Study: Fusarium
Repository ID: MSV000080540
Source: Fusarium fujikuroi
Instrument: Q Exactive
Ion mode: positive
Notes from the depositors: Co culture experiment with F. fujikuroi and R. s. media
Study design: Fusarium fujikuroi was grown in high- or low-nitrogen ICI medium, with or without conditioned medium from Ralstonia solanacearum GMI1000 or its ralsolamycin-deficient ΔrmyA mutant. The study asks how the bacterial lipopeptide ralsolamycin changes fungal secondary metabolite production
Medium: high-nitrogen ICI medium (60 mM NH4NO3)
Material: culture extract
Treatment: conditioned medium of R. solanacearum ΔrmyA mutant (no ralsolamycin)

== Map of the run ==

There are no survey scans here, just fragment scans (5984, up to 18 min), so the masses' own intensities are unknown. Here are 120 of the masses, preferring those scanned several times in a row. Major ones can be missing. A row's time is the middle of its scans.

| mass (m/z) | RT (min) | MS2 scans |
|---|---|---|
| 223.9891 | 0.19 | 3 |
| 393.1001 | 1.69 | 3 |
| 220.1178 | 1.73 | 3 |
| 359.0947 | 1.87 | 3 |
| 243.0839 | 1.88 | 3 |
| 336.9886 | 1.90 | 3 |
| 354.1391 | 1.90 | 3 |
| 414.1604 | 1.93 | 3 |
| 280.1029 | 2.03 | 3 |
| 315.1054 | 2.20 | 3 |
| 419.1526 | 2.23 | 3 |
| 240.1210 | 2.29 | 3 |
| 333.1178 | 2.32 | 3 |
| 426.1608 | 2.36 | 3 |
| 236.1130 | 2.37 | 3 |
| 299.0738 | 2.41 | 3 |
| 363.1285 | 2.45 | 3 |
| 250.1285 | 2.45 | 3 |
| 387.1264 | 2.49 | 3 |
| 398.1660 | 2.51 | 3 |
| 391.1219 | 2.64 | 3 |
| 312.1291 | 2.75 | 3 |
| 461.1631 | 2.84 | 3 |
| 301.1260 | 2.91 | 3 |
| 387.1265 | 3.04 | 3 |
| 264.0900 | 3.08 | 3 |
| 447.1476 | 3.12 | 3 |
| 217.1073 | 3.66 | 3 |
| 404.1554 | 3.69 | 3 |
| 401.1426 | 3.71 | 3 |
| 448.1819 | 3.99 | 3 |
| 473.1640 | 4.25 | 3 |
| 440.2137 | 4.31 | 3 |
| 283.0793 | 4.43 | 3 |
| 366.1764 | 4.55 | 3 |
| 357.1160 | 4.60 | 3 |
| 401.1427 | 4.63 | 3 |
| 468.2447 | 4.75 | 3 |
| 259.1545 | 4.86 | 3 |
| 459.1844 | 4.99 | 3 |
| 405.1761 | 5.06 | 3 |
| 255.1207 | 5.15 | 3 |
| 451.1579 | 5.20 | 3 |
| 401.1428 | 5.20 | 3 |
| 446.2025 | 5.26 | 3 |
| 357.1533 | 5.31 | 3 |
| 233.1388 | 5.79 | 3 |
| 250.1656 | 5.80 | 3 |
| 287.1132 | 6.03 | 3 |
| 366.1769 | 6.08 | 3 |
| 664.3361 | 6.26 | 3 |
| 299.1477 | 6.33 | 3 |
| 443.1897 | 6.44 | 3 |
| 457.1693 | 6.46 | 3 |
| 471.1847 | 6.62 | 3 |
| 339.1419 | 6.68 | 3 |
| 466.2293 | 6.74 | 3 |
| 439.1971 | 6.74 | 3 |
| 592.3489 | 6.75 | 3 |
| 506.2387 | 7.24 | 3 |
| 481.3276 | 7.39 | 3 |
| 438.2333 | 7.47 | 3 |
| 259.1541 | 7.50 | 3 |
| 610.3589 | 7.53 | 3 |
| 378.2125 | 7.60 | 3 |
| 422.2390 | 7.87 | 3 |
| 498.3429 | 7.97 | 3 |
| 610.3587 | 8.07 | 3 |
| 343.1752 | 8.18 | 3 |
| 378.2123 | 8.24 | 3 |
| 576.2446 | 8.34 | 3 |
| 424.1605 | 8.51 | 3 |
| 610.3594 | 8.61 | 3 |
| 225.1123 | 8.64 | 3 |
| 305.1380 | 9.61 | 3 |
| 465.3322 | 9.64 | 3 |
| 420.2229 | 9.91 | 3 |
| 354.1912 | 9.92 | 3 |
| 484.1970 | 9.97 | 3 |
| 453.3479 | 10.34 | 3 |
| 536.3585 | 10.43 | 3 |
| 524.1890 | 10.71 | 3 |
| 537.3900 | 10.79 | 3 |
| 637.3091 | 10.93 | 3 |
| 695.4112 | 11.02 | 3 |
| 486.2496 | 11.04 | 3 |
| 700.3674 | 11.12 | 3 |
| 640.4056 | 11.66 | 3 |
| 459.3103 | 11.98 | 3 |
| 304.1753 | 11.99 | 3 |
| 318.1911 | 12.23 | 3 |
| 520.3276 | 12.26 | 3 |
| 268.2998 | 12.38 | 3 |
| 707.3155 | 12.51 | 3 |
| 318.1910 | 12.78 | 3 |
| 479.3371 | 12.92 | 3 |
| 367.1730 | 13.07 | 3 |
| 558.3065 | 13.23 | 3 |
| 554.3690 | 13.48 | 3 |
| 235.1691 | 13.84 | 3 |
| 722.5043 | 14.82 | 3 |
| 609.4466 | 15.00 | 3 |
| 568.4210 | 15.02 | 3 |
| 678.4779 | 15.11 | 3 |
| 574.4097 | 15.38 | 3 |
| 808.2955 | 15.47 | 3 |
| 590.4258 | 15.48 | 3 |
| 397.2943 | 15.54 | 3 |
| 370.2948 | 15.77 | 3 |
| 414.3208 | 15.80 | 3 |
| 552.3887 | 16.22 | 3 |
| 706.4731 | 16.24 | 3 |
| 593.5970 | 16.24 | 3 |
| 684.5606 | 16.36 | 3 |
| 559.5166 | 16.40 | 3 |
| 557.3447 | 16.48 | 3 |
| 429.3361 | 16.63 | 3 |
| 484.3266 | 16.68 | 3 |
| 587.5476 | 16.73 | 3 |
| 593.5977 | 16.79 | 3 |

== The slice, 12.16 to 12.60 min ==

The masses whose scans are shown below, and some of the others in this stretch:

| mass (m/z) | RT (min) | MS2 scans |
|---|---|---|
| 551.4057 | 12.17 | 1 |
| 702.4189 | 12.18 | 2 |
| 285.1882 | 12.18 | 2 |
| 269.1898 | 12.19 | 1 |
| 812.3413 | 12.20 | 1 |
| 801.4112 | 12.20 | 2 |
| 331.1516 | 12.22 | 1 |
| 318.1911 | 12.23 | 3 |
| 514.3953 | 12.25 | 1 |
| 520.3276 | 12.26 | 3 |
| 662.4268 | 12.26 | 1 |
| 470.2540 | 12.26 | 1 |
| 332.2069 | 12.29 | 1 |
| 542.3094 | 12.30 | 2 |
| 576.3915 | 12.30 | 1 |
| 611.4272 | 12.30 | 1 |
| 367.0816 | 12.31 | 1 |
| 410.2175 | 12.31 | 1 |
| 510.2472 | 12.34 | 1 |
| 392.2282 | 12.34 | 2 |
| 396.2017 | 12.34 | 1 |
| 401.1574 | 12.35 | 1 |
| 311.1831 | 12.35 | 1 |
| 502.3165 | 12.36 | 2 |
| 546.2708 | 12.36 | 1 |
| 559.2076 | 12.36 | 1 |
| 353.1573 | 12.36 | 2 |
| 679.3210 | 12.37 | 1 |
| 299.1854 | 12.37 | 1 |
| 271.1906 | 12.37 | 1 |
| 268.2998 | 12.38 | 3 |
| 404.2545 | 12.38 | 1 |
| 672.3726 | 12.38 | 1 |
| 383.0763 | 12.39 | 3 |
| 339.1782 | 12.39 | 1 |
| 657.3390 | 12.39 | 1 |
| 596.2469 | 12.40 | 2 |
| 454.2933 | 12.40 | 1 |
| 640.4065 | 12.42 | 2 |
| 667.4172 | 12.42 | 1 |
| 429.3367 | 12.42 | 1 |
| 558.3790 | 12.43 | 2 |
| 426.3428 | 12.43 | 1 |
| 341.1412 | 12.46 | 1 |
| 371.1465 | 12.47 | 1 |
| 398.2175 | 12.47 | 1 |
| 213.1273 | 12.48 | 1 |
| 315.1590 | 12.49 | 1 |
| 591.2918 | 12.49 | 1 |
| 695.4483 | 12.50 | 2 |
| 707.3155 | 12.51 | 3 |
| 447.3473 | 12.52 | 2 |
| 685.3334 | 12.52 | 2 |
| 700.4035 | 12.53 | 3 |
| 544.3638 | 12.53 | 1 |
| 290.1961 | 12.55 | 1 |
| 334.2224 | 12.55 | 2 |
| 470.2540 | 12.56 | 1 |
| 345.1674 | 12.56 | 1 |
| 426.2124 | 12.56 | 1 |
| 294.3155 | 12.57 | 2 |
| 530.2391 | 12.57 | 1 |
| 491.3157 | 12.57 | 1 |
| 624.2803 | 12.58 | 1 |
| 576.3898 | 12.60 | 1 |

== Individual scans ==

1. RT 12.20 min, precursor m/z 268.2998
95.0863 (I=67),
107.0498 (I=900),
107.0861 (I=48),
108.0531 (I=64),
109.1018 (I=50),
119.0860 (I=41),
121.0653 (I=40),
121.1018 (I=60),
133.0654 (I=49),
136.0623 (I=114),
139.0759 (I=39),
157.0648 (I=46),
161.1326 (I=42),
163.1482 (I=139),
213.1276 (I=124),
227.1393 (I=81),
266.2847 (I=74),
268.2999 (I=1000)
Composition C18H38N+; not identified further. Much of the strong signal is not assigned to this ion.

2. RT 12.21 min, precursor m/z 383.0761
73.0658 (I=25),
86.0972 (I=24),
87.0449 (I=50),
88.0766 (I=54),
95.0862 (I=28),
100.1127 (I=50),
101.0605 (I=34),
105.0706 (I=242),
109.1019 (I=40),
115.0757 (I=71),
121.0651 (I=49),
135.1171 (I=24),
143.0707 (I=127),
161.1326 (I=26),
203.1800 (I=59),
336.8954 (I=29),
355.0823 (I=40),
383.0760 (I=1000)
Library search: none. Formula: undetermined. Precursor loses CO to 355.0823. Small ions: 161.1326 C12H17+, 135.1171 C10H15+, 109.1019 C8H13+, 105.0706 C8H9+, 101.0605 C5H9O2+, 100.1127 C6H14N+, 95.0862 C7H11+, 88.0766 C4H10NO+, 87.0449 C4H7O2+, 86.0972 C5H12N+, 73.0658 C4H9O+.

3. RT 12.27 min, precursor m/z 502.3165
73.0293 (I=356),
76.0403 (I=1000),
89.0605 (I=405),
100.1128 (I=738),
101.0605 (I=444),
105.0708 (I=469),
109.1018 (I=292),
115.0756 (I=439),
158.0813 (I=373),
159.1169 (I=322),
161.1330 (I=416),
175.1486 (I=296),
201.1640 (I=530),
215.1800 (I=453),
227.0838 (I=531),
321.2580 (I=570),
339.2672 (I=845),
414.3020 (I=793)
Tentative composition C29H44NO6+. This ion alone may not settle the call. (p = 0.87).
Fragment ions: 73.0293: C3H5O2+ | 76.0403: C2H6NO2+ | 100.1128: C6H14N+ | 101.0605: C5H9O2+ | 105.0708: C8H9+ | 109.1018: C8H13+ | 115.0756: C6H11O2+ | 158.0813: C7H12NO3+ | 159.1169: C12H15+ | 161.1330: C12H17+ | 175.1486: C13H19+ | 201.1640: C15H21+ | 215.1800: C16H23+ | 321.2580: C24H33+ | 414.3020: C26H40NO3+ (loss of C3H4O3)

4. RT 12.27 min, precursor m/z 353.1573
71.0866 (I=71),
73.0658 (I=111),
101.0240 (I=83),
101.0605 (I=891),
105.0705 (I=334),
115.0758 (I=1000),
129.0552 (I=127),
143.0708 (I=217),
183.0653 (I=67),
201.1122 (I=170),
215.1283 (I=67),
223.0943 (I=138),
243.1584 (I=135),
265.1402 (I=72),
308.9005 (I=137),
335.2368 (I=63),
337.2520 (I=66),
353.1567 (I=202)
Tentative composition C16H26NaO7+. (p = 0.51).
Fragment ions: 71.0866: C5H11+ | 73.0658: C4H9O+ | 101.0240: C4H5O3+ | 101.0605: C5H9O2+ | 105.0705: C8H9+ | 115.0758: C6H11O2+ | 129.0552: C6H9O3+ | 183.0653: C9H11O4+ | 201.1122: C10H17O4+ | 215.1283: C11H19O4+ | 223.0943: C10H16NaO4+ | 353.1567: precursor

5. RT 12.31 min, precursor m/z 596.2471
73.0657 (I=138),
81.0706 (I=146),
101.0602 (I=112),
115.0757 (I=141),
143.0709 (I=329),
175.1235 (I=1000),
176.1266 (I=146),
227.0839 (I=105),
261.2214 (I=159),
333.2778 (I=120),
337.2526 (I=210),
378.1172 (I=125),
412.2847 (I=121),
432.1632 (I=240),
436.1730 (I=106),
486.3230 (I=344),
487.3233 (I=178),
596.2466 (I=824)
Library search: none. Formula: undetermined. Small ions: 81.0706 C6H9+, 73.0657 C4H9O+.

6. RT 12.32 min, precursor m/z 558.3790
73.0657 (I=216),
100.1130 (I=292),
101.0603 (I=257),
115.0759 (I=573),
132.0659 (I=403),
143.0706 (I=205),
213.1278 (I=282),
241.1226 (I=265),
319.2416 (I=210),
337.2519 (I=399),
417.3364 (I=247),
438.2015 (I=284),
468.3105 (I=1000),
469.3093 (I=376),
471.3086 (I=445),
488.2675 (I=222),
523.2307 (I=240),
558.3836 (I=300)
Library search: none. Formula: undetermined. Small ions: 132.0659 C5H10NO3+, 100.1130 C6H14N+, 73.0657 C4H9O+.

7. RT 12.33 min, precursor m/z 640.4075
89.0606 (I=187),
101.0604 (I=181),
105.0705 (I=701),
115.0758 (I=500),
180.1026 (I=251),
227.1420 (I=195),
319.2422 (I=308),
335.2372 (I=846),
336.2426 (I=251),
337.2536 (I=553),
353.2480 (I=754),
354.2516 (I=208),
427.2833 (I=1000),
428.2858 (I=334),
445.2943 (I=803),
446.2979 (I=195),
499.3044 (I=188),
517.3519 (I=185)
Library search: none. Formula: undetermined. Small ions: 105.0705 C8H9+, 101.0604 C5H9O2+, 89.0606 C4H9O2+. Often a marker: 89.0606 (polyethylene glycol unit); isomers are possible.

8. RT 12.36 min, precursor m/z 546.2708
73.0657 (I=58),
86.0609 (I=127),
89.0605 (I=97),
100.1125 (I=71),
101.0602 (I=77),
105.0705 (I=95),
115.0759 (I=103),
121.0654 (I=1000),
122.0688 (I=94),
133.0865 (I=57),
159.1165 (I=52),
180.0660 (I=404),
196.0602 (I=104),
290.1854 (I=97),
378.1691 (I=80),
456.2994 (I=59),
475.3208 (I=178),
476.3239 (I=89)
Likely formula C29H39NO9 ([M+H]+, ion C29H40NO9+). A better scan would help confirm this. (p = 0.71).
Fragment ions: 73.0657: C4H9O+ | 86.0609: C4H8NO+ | 89.0605: C4H9O2+ | 100.1125: C6H14N+ | 101.0602: C5H9O2+ | 105.0705: C8H9+ | 115.0759: C6H11O2+ | 121.0654: C8H9O+ | 133.0865: C6H13O3+ | 159.1165: C12H15+ | 180.0660: C9H10NO3+ | 196.0602: C9H10NO4+

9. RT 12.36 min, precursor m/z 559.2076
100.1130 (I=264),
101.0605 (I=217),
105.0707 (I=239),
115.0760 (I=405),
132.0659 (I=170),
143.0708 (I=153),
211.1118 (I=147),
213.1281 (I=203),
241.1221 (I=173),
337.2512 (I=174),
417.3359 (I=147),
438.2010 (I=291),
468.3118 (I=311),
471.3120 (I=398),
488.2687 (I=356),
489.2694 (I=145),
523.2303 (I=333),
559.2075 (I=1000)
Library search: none. Formula: undetermined. Small ions: 132.0659 C5H10NO3+, 105.0707 C8H9+, 101.0605 C5H9O2+, 100.1130 C6H14N+.

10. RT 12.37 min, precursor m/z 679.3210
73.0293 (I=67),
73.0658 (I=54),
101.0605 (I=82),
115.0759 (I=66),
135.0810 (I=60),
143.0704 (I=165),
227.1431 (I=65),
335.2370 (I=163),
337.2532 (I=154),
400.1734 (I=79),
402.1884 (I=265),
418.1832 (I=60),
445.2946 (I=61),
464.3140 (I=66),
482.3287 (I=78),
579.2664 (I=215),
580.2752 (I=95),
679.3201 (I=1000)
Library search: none. Formula: undetermined. Small ions: 101.0605 C5H9O2+, 73.0658 C4H9O+, 73.0293 C3H5O2+.

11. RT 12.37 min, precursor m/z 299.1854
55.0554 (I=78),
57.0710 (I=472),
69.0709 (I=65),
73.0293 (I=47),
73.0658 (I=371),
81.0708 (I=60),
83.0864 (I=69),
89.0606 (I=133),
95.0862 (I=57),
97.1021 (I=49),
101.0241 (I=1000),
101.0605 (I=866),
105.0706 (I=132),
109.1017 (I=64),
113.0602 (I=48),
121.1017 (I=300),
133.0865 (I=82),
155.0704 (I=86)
Tentative composition C16H27O5+. (p = 0.72).
Fragment ions: 55.0554: C4H7+ | 57.0710: C4H9+ | 69.0709: C5H9+ | 73.0293: C3H5O2+ | 73.0658: C4H9O+ | 81.0708: C6H9+ | 83.0864: C6H11+ | 89.0606: C4H9O2+ | 95.0862: C7H11+ | 97.1021: C7H13+ | 101.0241: C4H5O3+ | 101.0605: C5H9O2+ | 105.0706: C8H9+ | 109.1017: C8H13+ | 113.0602: C6H9O2+ | 121.1017: C9H13+ | 133.0865: C6H13O3+ | 155.0704: C8H11O3+

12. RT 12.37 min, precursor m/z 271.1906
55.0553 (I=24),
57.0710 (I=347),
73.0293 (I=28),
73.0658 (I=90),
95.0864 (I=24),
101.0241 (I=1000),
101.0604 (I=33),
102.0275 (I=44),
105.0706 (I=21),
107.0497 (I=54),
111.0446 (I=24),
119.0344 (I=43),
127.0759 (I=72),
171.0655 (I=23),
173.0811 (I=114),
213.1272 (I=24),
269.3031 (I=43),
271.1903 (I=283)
Composition C15H27O4+; not identified further. (p = 0.98).
Fragment ions: 57.0710: C4H9+ | 73.0658: C4H9O+ | 101.0241: C4H5O3+ | 107.0497: C7H7O+ | 119.0344: C4H7O4+ | 127.0759: C7H11O2+ | 173.0811: C8H13O4+ (loss of C7H14) | 271.1903: precursor

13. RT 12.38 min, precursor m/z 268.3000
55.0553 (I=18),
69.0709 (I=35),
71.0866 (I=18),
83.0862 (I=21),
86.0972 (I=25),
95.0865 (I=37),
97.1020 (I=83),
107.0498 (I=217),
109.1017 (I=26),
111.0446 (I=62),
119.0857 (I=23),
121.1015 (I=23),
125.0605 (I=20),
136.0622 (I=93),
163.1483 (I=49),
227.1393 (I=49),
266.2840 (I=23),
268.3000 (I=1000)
Likely formula C18H37N ([M+H]+, ion C18H38N+).

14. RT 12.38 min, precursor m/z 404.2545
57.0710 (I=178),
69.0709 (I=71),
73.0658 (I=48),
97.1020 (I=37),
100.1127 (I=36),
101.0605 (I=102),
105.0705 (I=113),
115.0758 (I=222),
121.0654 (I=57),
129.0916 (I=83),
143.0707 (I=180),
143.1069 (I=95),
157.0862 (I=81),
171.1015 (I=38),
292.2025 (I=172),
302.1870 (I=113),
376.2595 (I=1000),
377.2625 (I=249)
Tentative composition C22H34N3O4+. A better scan would help confirm this. (p = 0.80).
Fragment ions: 57.0710: C4H9+ | 69.0709: C5H9+ | 73.0658: C4H9O+ | 101.0605: C5H9O2+ | 105.0705: C8H9+ | 115.0758: C6H11O2+ | 121.0654: C8H9O+ | 129.0916: C7H13O2+ | 143.1069: C8H15O2+ | 157.0862: C8H13O3+ | 292.2025: C16H26N3O2+ | 302.1870: C17H24N3O2+ | 376.2595: C21H34N3O3+ (loss of CO)

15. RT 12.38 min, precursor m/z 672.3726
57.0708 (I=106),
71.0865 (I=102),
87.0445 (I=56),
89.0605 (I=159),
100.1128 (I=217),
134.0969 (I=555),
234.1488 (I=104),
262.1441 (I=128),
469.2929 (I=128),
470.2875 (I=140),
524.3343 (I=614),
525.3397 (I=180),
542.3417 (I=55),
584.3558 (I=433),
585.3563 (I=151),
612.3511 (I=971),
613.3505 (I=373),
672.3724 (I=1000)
Likely formula C35H55NO10 ([M+Na]+, ion C35H55NNaO10+). This ion alone may not settle the call. (p = 0.74).
Fragment ions: 57.0708: C4H9+ | 71.0865: C5H11+ | 87.0445: C4H7O2+ | 100.1128: C6H14N+ | 134.0969: C9H12N+ | 262.1441: C15H20NO3+ | 469.2929: C27H42NaO5+ | 470.2875: C26H41NNaO5+ | 612.3511: C33H51NNaO8+ (loss of C2H4O2) | 672.3724: precursor

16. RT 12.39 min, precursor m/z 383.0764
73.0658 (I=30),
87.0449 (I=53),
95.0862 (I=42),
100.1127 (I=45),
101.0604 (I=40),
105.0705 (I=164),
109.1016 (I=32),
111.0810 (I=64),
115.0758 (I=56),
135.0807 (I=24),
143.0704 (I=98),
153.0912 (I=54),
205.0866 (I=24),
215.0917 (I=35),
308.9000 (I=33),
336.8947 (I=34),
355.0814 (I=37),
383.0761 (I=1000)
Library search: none. Formula: undetermined. Precursor loses CO to 355.0814. Small ions: 109.1016 C8H13+, 105.0705 C8H9+, 101.0604 C5H9O2+, 100.1127 C6H14N+, 95.0862 C7H11+, 87.0449 C4H7O2+, 73.0658 C4H9O+.

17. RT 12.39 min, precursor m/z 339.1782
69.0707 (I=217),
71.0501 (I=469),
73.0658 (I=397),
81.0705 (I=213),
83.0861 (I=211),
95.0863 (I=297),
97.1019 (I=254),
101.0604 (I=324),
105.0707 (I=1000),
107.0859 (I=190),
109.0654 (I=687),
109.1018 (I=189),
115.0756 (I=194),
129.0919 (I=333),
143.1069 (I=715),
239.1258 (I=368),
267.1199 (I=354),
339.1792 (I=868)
Likely formula C16H28O6 ([M+Na]+, ion C16H28NaO6+). (p = 0.80).
Fragment ions: 69.0707: C5H9+ | 71.0501: C4H7O+ | 73.0658: C4H9O+ | 81.0705: C6H9+ | 83.0861: C6H11+ | 95.0863: C7H11+ | 97.1019: C7H13+ | 101.0604: C5H9O2+ | 105.0707: C8H9+ | 107.0859: C8H11+ | 109.0654: C7H9O+ | 109.1018: C8H13+ | 115.0756: C6H11O2+ | 129.0919: C7H13O2+ | 143.1069: C8H15O2+ | 239.1258: C11H20NaO4+ | 267.1199: C12H20NaO5+ (loss of C4H8O) | 339.1792: precursor

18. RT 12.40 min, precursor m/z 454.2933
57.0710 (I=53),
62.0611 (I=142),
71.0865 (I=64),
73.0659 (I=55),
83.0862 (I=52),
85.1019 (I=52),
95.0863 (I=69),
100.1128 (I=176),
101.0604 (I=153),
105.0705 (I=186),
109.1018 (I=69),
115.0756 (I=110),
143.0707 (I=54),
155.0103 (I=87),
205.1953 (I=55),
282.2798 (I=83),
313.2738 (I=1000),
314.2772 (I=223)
[M+H]+ of LPE 16:0, C21H44NO7P (rule-based lipid annotation).
Fragment ions: 57.0710: C4H9+ | 62.0611: C2H8NO+ | 71.0865: C5H11+ | 73.0659: C4H9O+ | 83.0862: C6H11+ | 85.1019: C6H13+ | 95.0863: C7H11+ | 100.1128: C6H14N+ | 101.0604: C5H9O2+ | 105.0705: C8H9+ | 109.1018: C8H13+ | 115.0756: C6H11O2+ | 155.0103: C3H8O5P+ | 205.1953: C15H25+ | 282.2798: C18H36NO+ | 313.2738: C19H37O3+

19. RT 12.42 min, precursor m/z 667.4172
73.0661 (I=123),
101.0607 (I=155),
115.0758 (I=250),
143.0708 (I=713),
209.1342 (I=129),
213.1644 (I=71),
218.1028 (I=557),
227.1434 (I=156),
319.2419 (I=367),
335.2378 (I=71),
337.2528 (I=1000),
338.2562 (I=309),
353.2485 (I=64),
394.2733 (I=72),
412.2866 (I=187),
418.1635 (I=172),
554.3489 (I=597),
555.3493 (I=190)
Elutes with scan 15, and the two masses fit one molecule, C35H55NO10, as [M+Na]+ there and [M+NH4]+ here. That would make the ion C35H59N2O10+.
Fragment ions: 73.0661: C4H9O+ | 101.0607: C5H9O2+ | 115.0758: C6H11O2+ | 209.1342: C16H17+ | 213.1644: C16H21+ | 218.1028: C9H16NO5+ | 227.1434: C16H19O+ | 319.2419: C24H31+ | 335.2378: C24H31O+ | 337.2528: C24H33O+ | 353.2485: C24H33O2+ | 412.2866: C26H38NO3+ | 554.3489: C33H48NO6+

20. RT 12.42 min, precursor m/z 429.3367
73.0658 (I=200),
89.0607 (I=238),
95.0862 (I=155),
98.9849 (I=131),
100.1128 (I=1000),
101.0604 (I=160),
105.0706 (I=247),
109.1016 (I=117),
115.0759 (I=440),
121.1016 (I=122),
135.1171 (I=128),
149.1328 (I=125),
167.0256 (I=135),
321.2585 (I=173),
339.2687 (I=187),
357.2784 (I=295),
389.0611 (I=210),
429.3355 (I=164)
Tentative composition C28H45O3+. (p = 0.56).
Fragment ions: 73.0658: C4H9O+ | 95.0862: C7H11+ | 101.0604: C5H9O2+ | 105.0706: C8H9+ | 109.1016: C8H13+ | 115.0759: C6H11O2+ | 121.1016: C9H13+ | 135.1171: C10H15+ | 149.1328: C11H17+ | 339.2687: C24H35O+ (loss of C4H10O2) | 357.2784: C24H37O2+ (loss of C4H8O) | 429.3355: precursor

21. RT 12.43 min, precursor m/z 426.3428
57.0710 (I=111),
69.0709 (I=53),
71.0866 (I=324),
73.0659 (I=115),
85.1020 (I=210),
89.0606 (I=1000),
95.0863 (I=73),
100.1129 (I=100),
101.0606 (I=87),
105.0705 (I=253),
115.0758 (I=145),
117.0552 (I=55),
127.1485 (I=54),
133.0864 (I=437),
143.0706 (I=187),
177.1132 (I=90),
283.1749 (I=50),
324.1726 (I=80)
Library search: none. Formula: undetermined. Small ions: 127.1485 C9H19+, 117.0552 C5H9O3+, 105.0705 C8H9+, 101.0606 C5H9O2+, 100.1129 C6H14N+, 95.0863 C7H11+, 89.0606 C4H9O2+, 85.1020 C6H13+, 73.0659 C4H9O+, 71.0866 C5H11+, 69.0709 C5H9+, 57.0710 C4H9+. Often a marker: 89.0606 (polyethylene glycol unit); isomers are possible.

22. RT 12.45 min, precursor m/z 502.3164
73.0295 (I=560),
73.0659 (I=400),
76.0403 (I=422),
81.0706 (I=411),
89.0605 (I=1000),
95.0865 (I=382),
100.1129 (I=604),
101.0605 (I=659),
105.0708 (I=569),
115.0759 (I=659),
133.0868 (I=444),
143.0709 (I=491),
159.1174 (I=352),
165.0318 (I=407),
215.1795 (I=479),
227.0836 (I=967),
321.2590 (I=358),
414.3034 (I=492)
Tentative composition C29H44NO6+. This ion alone may not settle the call. (p = 0.66).
Fragment ions: 73.0295: C3H5O2+ | 73.0659: C4H9O+ | 76.0403: C2H6NO2+ | 81.0706: C6H9+ | 95.0865: C7H11+ | 100.1129: C6H14N+ | 101.0605: C5H9O2+ | 105.0708: C8H9+ | 115.0759: C6H11O2+ | 159.1174: C12H15+ | 215.1795: C16H23+ | 321.2590: C24H33+ | 414.3034: C26H40NO3+ (loss of C3H4O3)

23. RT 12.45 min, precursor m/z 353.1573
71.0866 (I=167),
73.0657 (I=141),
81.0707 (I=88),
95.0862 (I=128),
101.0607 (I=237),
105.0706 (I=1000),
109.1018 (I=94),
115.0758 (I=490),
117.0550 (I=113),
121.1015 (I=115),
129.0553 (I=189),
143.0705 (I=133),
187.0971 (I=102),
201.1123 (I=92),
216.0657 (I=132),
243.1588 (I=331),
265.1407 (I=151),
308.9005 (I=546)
Tentative composition C16H26NaO7+. (p = 0.51).
Fragment ions: 71.0866: C5H11+ | 73.0657: C4H9O+ | 81.0707: C6H9+ | 95.0862: C7H11+ | 101.0607: C5H9O2+ | 105.0706: C8H9+ | 109.1018: C8H13+ | 115.0758: C6H11O2+ | 117.0550: C5H9O3+ | 121.1015: C9H13+ | 129.0553: C6H9O3+ | 187.0971: C9H15O4+ | 201.1123: C10H17O4+ | 265.1407: C13H22NaO4+ (loss of C3H4O3)

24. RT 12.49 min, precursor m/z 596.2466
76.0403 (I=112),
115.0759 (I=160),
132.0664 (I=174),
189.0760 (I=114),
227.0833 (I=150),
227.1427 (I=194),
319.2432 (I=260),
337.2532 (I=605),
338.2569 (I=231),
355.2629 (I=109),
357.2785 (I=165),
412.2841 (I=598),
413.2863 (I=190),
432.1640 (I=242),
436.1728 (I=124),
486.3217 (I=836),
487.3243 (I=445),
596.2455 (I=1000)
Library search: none. Formula: undetermined. Small ions: 132.0664 C5H10NO3+, 76.0403 C2H6NO2+.

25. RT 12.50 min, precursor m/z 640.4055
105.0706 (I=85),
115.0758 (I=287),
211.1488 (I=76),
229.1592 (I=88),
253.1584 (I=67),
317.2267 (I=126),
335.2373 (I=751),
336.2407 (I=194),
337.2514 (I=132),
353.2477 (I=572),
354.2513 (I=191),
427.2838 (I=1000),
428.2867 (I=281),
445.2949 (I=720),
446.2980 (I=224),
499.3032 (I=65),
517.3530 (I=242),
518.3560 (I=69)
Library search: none. Formula: undetermined. Small ions: 105.0706 C8H9+.

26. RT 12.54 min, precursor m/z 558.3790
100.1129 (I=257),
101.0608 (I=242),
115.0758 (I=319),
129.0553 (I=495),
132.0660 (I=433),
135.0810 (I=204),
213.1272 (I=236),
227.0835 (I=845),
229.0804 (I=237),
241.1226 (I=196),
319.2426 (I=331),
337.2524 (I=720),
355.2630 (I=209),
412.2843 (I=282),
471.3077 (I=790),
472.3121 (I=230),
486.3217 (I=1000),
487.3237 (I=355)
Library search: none. Formula: undetermined. Small ions: 132.0660 C5H10NO3+, 101.0608 C5H9O2+, 100.1129 C6H14N+.

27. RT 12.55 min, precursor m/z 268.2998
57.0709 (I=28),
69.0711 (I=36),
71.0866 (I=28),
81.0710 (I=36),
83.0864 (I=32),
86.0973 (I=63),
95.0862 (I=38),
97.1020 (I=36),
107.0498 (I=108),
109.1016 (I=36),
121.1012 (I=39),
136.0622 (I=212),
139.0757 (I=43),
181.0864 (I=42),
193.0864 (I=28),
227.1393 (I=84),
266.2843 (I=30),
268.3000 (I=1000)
Likely formula C18H37N ([M+H]+, ion C18H38N+).

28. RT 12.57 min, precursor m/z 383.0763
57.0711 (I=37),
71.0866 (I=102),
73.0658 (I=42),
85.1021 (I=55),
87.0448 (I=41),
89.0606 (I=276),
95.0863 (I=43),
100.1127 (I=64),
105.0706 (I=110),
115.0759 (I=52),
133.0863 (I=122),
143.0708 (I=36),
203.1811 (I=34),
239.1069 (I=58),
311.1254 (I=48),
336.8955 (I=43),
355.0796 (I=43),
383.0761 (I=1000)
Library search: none. Formula: undetermined. Small ions: 105.0706 C8H9+, 100.1127 C6H14N+, 95.0863 C7H11+, 89.0606 C4H9O2+, 87.0448 C4H7O2+, 85.1021 C6H13+, 73.0658 C4H9O+, 71.0866 C5H11+, 57.0711 C4H9+. Often a marker: 89.0606 (polyethylene glycol unit); isomers are possible.

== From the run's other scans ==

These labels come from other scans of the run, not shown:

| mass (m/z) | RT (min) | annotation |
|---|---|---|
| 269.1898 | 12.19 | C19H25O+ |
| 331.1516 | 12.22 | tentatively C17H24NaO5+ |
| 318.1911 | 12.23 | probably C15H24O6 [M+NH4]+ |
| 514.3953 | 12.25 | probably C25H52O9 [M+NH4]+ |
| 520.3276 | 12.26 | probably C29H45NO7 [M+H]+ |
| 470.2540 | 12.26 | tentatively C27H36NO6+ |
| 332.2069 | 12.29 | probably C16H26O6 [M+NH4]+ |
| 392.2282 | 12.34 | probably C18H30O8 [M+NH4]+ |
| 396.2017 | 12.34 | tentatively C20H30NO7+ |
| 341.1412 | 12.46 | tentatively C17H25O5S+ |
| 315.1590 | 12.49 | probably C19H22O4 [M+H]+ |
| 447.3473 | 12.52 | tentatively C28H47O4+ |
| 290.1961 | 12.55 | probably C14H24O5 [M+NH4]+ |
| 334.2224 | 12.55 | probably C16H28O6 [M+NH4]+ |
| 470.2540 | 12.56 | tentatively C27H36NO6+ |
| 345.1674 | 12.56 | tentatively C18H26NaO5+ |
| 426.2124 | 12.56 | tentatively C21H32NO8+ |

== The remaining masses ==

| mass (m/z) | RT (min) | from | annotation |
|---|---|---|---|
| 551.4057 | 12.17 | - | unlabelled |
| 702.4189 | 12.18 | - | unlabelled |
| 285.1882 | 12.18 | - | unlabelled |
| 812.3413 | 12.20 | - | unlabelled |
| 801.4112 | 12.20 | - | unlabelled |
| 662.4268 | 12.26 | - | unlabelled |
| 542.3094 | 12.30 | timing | probably [M+Na]+ of the molecule that gives 520.3276 (C29H45NO7) |
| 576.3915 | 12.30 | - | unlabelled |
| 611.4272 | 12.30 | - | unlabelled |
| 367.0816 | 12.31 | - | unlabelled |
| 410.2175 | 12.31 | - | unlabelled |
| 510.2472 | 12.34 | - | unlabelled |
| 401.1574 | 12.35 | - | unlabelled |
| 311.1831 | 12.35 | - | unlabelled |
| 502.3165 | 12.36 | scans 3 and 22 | tentatively C29H44NO6+ |
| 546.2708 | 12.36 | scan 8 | probably C29H39NO9 [M+H]+ |
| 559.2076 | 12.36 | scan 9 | unlabelled |
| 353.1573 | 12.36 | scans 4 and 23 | tentatively C16H26NaO7+ |
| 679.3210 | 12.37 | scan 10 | unlabelled |
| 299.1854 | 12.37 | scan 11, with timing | probably [M+H-H2O]+ of the molecule that gives 339.1782 (C16H28O6) |
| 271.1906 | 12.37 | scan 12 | C15H27O4+ |
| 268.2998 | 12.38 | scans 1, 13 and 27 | probably C18H37N [M+H]+ |
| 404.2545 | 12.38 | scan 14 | tentatively C22H34N3O4+ |
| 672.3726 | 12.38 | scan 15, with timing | probably [M+Na]+ of the molecule that gives 667.4172 (C35H55NO10) |
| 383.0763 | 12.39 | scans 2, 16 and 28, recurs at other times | unlabelled (perhaps background, or a peak's tail) |
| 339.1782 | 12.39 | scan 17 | probably C16H28O6 [M+Na]+ |
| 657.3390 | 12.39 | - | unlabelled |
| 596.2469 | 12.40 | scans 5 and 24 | unlabelled |
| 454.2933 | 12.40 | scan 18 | LPE 16:0, C21H44NO7P [M+H]+ |
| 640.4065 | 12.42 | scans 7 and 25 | unlabelled |
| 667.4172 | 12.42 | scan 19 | probably C35H55NO10 [M+NH4]+ |
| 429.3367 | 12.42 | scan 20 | tentatively C28H45O3+ |
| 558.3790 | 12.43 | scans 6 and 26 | unlabelled |
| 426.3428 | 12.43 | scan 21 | unlabelled |
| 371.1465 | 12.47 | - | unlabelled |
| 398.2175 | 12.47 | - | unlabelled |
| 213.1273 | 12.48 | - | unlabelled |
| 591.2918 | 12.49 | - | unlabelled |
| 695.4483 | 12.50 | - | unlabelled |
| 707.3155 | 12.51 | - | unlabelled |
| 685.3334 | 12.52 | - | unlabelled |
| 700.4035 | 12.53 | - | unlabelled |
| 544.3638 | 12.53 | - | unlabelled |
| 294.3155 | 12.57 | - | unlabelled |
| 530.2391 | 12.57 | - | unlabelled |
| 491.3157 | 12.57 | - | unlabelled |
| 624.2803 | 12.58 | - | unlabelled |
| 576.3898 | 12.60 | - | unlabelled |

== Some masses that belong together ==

- At 12.26 min, 2 masses probably come from one molecule, C29H45NO7: 520.3276 [M+H]+ and 542.3094 [M+Na]+.
- At 12.39 min, 2 masses probably come from one molecule, C16H28O6: 339.1782 [M+Na]+ and 299.1854 [M+H-H2O]+.
- At 12.42 min, 2 masses probably come from one molecule, C35H55NO10: 667.4172 [M+NH4]+ and 672.3726 [M+Na]+.